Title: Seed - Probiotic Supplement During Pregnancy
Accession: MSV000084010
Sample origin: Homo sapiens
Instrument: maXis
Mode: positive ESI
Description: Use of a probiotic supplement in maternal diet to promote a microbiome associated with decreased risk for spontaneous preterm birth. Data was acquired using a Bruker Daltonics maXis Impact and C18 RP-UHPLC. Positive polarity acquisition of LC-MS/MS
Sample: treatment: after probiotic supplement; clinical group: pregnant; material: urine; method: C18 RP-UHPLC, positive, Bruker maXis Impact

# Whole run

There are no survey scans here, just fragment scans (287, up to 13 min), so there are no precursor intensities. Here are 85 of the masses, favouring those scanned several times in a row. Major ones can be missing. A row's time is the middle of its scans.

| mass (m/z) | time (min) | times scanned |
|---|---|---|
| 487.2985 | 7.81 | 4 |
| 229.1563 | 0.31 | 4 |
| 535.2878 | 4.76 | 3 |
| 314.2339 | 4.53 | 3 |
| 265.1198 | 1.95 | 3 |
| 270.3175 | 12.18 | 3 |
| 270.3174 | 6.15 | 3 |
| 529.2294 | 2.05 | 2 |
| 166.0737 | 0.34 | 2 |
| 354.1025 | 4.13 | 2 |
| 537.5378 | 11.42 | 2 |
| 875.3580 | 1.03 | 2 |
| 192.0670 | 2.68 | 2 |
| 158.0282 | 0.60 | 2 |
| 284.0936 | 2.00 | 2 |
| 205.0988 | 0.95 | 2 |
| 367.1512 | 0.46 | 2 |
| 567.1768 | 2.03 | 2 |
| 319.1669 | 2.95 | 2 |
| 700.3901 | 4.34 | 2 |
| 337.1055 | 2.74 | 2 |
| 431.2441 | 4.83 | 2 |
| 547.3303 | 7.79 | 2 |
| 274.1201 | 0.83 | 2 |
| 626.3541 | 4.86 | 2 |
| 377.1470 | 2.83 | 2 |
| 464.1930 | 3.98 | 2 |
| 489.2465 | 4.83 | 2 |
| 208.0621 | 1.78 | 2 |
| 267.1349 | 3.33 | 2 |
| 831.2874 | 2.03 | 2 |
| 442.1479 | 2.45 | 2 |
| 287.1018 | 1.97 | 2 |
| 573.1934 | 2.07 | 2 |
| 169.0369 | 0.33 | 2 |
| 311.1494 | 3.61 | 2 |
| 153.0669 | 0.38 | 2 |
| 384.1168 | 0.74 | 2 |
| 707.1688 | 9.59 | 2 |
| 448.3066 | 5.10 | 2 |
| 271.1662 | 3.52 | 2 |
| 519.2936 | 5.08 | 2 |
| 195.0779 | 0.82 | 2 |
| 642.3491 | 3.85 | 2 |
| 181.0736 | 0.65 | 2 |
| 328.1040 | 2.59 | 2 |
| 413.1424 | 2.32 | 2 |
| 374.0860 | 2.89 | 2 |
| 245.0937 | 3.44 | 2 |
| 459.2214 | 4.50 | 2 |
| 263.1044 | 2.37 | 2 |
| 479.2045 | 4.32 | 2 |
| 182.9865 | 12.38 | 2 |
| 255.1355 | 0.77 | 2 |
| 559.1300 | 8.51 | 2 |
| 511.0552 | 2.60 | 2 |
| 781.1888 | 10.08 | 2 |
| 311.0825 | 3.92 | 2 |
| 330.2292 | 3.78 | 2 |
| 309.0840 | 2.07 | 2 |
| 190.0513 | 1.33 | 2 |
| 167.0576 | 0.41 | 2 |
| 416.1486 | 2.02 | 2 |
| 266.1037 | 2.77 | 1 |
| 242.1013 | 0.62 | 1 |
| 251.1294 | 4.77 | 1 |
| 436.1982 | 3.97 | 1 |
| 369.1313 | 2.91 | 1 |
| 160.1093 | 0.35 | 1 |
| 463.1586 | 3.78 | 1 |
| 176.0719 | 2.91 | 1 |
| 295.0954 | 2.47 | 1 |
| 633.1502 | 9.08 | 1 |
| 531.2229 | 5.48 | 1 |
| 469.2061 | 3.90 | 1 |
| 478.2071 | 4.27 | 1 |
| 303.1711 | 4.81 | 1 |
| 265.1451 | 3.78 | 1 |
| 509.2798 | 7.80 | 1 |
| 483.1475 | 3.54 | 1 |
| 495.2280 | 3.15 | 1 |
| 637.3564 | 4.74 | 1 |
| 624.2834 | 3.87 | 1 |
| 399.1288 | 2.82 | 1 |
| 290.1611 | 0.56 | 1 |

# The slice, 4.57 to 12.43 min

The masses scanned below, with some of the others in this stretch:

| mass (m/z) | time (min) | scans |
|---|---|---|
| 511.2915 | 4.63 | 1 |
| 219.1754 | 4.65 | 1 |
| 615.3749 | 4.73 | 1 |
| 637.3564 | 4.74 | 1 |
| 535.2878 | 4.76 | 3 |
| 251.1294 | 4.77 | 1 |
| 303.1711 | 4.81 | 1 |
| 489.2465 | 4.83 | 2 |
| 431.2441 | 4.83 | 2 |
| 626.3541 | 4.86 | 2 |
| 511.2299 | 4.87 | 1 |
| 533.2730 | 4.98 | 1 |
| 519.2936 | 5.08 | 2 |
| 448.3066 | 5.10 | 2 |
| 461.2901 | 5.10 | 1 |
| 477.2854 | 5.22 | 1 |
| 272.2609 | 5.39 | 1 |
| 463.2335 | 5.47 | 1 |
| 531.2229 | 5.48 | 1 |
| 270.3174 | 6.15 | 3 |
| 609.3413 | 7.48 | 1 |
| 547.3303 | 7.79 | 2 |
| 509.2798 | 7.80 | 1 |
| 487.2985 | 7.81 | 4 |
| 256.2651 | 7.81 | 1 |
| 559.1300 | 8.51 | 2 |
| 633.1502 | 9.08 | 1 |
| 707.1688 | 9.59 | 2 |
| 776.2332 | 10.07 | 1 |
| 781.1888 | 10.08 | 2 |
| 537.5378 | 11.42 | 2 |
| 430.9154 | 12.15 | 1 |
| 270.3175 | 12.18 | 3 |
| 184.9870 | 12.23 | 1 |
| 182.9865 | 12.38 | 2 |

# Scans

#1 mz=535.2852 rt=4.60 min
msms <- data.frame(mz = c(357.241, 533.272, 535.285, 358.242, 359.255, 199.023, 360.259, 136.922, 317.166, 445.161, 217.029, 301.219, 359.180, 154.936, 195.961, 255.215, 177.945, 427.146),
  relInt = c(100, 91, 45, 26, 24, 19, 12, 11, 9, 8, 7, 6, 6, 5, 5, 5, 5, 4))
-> Neutral losses: C6H8O6 to 359.255. Ion formula probably C27H42NaO9+. What was isolated is the M+2 isotope of that ion. Estimated probability 0.61.

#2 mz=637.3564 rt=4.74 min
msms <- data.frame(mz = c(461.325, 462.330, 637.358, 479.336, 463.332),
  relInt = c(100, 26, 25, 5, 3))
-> Neutral losses: C6H8O6 to 461.325. Ion formula probably C32H54NaO11+. This ion alone may not settle the call. Estimated probability 0.61.

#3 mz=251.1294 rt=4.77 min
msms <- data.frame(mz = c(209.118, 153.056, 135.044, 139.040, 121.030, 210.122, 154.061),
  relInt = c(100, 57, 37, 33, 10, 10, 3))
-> Neutral losses: C2H2O to 209.118. Ion C14H19O4+, likely [M+H]+ of C14H18O4; structure open. Estimated probability 0.79.

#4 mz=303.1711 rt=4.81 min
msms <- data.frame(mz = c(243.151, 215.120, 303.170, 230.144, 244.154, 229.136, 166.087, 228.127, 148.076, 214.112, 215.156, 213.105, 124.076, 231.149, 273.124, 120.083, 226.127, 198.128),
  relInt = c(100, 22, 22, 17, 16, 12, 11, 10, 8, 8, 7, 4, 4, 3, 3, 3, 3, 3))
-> Neutral losses: C2H4O2 to 243.151. Tentatively CCC1=C(C)C(=O)NC1=Cc1[nH]c(C)c(CCC(=O)O)c1C or a related isomer (C17H22N2O3, [M+H]+). Estimated probability 0.52. Likely class: Tetrapyrroles and derivatives.
Candidates for C17H22N2O3 [M+H]+, with the chance of each:
CCC1=C(C)C(=O)NC1=Cc1[nH]c(C)c(CCC(=O)O)c1C, p=20%
CCC1=C(CC)C(=Cc2[nH]cc(CCC(=O)O)c2C)NC1=O, p=4%
CCC1=C(C)C(=O)NC1=Cc1cc(C)c(CCCC(=O)O)[nH]1, p=3%
not listed, p=73%

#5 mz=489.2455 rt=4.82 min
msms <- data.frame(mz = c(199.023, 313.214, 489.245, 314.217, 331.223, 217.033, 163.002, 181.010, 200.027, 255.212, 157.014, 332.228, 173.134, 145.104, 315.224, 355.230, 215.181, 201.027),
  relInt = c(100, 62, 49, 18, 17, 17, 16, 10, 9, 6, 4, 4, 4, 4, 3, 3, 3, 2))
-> Neutral losses: C6H8O6 to 313.214. Likely Androsterone glucuronide, CC12CCC3C(CCC4CC(OC5OC(C(=O)O)C(O)C(O)C5O)CCC43C)C1CCC2=O or a close isomer (C25H38O8, [M+Na]+). Estimated probability 0.89. Likely class: Steroids and steroid derivatives.

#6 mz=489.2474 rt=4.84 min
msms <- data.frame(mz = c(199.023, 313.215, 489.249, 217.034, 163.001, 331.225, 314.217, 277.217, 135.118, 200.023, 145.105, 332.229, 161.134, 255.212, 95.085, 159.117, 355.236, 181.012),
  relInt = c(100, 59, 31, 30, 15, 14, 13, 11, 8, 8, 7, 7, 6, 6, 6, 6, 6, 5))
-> Neutral losses: C6H8O6 to 313.215. Likely Androsterone glucuronide, CC12CCC3C(CCC4CC(OC5OC(C(=O)O)C(O)C(O)C5O)CCC43C)C1CCC2=O or a close isomer (C25H38O8, [M+Na]+). Estimated probability 0.88. Likely class: Steroids and steroid derivatives.

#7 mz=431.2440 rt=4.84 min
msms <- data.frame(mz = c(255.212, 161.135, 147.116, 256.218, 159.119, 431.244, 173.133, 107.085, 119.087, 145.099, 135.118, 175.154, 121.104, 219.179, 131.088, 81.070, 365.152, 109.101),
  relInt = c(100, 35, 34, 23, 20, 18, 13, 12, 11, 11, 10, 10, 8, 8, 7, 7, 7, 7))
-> Neutral losses: C6H8O6 to 255.212. Likely Androsterone glucuronide, CC12CCC3C(CCC4CC(OC5OC(C(=O)O)C(O)C(O)C5O)CCC43C)C1CCC2=O or a close isomer (C25H38O8, [M+H-2H2O]+). Estimated probability 0.81. Likely class: Steroids and steroid derivatives.

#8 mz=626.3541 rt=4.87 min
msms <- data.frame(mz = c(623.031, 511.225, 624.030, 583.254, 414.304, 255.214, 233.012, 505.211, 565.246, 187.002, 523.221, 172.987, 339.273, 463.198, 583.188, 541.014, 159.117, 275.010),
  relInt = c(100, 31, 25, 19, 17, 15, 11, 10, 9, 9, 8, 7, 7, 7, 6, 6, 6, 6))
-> Ion formula probably C32H52NO11+. Some main peaks are unassigned, so the spectrum may be mixed.

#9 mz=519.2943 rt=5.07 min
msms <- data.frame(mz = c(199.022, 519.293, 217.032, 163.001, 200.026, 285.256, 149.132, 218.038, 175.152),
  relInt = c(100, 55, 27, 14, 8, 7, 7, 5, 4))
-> Likely Pregnanediol glucuronide, CC(O)C1CCC2C3CCC4CC(OC5OC(C(=O)O)C(O)C(O)C5O)CCC4(C)C3CCC12C or a close isomer (C27H44O8, [M+Na]+). Estimated probability 0.71. Likely class: Steroids and steroid derivatives.

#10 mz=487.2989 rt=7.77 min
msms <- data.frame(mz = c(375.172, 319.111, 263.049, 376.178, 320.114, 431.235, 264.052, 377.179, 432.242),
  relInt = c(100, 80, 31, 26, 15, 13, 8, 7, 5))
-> Neutral losses: C4H8 to 431.235. Tentatively CC(C)(C)c1cc2c(c(C(C)(C)C)c1)OP(=O)(O)Oc1c(cc(C(C)(C)C)cc1C(C)(C)C)C2 (C29H43O4P, [M+H]+). Estimated probability 0.53. Likely class: Organic phosphoric acids and derivatives.
Candidates for C29H43O4P [M+H]+, with the chance of each:
CC(C)(C)c1cc2c(c(C(C)(C)C)c1)OP(=O)(O)Oc1c(cc(C(C)(C)C)cc1C(C)(C)C)C2, p=53%
CC(C)(C)c1ccc2c(C(C)(C)C)c1Cc1c(C(C)(C)C)ccc(c1C(C)(C)C)OP(=O)(O)O2, p=4%
COP1(=O)Oc2c(cc(C(C)(C)C)cc2C(C)(C)C)-c2cc(C(C)(C)C)cc(C(C)(C)C)c2O1, p=4%
CC(C)(C)c1cc2c(c(C(C)(C)C)c1)Cc1c(cc(C(C)(C)C)cc1C(C)(C)C)OP(=O)(O)O2, p=4%
not listed, p=35%

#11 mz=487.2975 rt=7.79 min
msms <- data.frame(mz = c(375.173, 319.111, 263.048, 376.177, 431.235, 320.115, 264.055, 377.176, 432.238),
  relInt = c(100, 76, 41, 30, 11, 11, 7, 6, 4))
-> Neutral losses: C4H8 to 431.235. Tentatively CC(C)(C)c1cc2c(c(C(C)(C)C)c1)OP(=O)(O)Oc1c(cc(C(C)(C)C)cc1C(C)(C)C)C2 (C29H43O4P, [M+H]+). Estimated probability 0.53. Likely class: Organic phosphoric acids and derivatives.
Candidates for C29H43O4P [M+H]+, with the chance of each:
CC(C)(C)c1cc2c(c(C(C)(C)C)c1)OP(=O)(O)Oc1c(cc(C(C)(C)C)cc1C(C)(C)C)C2, p=53%
CC(C)(C)c1ccc2c(C(C)(C)C)c1Cc1c(C(C)(C)C)ccc(c1C(C)(C)C)OP(=O)(O)O2, p=4%
COP1(=O)Oc2c(cc(C(C)(C)C)cc2C(C)(C)C)-c2cc(C(C)(C)C)cc(C(C)(C)C)c2O1, p=4%
CC(C)(C)c1cc2c(c(C(C)(C)C)c1)Cc1c(cc(C(C)(C)C)cc1C(C)(C)C)OP(=O)(O)O2, p=4%
not listed, p=35%

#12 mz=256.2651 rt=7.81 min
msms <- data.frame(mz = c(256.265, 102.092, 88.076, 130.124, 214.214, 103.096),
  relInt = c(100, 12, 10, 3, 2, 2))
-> Ion C16H34NO+, likely [M+H]+ of C16H33NO; structure open. Estimated probability 0.94.

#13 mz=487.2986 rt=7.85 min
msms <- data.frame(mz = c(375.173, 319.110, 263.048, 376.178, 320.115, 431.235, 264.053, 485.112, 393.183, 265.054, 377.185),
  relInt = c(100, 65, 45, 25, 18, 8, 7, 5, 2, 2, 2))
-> Tentatively CC(C)(C)c1cc2c(c(C(C)(C)C)c1)OP(=O)(O)Oc1c(cc(C(C)(C)C)cc1C(C)(C)C)C2 (C29H43O4P, [M+H]+). Estimated probability 0.58. Likely class: Organic phosphoric acids and derivatives.
Candidates for C29H43O4P [M+H]+, with the chance of each:
CC(C)(C)c1cc2c(c(C(C)(C)C)c1)OP(=O)(O)Oc1c(cc(C(C)(C)C)cc1C(C)(C)C)C2, p=58%
not listed, p=42%

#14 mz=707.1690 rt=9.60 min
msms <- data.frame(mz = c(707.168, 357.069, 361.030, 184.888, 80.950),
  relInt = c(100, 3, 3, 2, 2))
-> Likely siloxane background ion. This scan alone may not settle the call. Estimated probability 0.93.

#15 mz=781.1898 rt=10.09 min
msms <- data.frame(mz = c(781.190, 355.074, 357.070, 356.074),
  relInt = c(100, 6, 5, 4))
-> Likely siloxane background ion. This scan alone may not settle the call. Estimated probability 0.92.

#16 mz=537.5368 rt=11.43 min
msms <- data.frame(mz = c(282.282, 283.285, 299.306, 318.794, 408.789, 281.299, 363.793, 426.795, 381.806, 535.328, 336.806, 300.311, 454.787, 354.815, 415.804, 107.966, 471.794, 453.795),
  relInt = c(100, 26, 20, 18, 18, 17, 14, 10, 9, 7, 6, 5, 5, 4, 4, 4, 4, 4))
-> Tentatively N-[2-(hexadecanoylamino)ethyl]hexadecanamide, CCCCCCCCCCCCCCCC(=O)NCCNC(=O)CCCCCCCCCCCCCCC or a related isomer (C34H68N2O2, [M+H]+). Estimated probability 0.65. Likely class: Fatty Acyls.

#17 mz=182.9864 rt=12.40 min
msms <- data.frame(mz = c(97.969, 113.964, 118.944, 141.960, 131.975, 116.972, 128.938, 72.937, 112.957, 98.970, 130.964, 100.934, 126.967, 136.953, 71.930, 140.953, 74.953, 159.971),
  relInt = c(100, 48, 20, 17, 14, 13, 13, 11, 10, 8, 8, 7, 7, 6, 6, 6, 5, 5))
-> Likely inorganic or metal-containing ion. Estimated probability 0.80.

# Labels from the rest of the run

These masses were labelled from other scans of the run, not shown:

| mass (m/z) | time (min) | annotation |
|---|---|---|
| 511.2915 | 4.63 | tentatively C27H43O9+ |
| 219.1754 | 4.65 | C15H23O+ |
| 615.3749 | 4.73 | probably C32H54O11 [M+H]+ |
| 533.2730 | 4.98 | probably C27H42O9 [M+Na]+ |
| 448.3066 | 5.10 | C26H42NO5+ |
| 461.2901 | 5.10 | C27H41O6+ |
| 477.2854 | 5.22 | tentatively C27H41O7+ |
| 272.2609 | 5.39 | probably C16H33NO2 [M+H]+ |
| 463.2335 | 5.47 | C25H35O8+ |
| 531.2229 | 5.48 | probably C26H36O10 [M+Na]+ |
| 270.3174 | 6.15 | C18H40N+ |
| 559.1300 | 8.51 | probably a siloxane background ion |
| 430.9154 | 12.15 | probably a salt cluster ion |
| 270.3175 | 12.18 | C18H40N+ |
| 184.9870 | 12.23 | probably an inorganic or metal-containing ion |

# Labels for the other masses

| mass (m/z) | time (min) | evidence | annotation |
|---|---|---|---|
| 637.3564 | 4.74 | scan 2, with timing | probably [M+Na]+ of the molecule that gives 615.3749 (C32H54O11) |
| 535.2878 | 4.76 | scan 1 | perhaps an isotope peak of C27H42NaO9+ |
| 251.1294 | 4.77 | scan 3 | probably C14H18O4 [M+H]+ |
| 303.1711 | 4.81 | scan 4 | tentatively CCC1=C(C)C(=O)NC1=Cc1[nH]c(C)c(CCC(=O)O)c1C or an isomer, C17H22N2O3 [M+H]+ |
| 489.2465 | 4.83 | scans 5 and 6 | likely Androsterone glucuronide or an isomer, C25H38O8 [M+Na]+ |
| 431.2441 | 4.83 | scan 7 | likely Androsterone glucuronide or an isomer, C25H38O8 [M+H-2H2O]+ |
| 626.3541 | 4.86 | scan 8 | tentatively C32H52NO11+ (the spectrum may be mixed) |
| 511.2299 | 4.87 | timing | probably [M+2Na-H]+ of the molecule that gives 489.2465 (likely Androsterone glucuronide or an isomer) |
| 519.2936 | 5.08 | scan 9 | likely Pregnanediol glucuronide or an isomer, C27H44O8 [M+Na]+ |
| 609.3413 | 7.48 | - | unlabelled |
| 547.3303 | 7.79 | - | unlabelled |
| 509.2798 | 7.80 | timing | probably [M+Na]+ of the molecule that gives 487.2985 (C29H43O4P), usually a lab contaminant |
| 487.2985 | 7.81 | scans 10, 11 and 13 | tentatively CC(C)(C)c1cc2c(c(C(C)(C)C)c1)OP(=O)(O)Oc1c(cc(C(C)(C)C)cc1C(C)(C)C)C2, C29H43O4P [M+H]+, usually a lab contaminant |
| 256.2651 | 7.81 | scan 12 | probably C16H33NO [M+H]+ |
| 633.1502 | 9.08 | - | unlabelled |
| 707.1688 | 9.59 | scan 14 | probably a siloxane background ion |
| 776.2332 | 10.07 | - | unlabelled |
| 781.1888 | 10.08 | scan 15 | probably a siloxane background ion |
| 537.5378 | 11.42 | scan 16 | tentatively N-[2-(hexadecanoylamino)ethyl]hexadecanamide or an isomer, C34H68N2O2 [M+H]+, usually a lab contaminant |
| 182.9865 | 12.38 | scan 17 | probably an inorganic or metal-containing ion |

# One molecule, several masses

- At 4.73 min, 2 masses probably come from one molecule, C32H54O11: 615.3749 [M+H]+ and 637.3564 [M+Na]+.
- At 4.83 min, 2 masses probably come from one molecule, likely Androsterone glucuronide or an isomer (C25H38O8): 489.2465 [M+Na]+ and 511.2299 [M+2Na-H]+.
- At 7.81 min, 2 masses probably come from one molecule, tentatively CC(C)(C)c1cc2c(c(C(C)(C)C)c1)OP(=O)(O)Oc1c(cc(C(C)(C)C)cc1C(C)(C)C)C2 (C29H43O4P), usually a lab contaminant: 487.2985 [M+H]+ and 509.2798 [M+Na]+.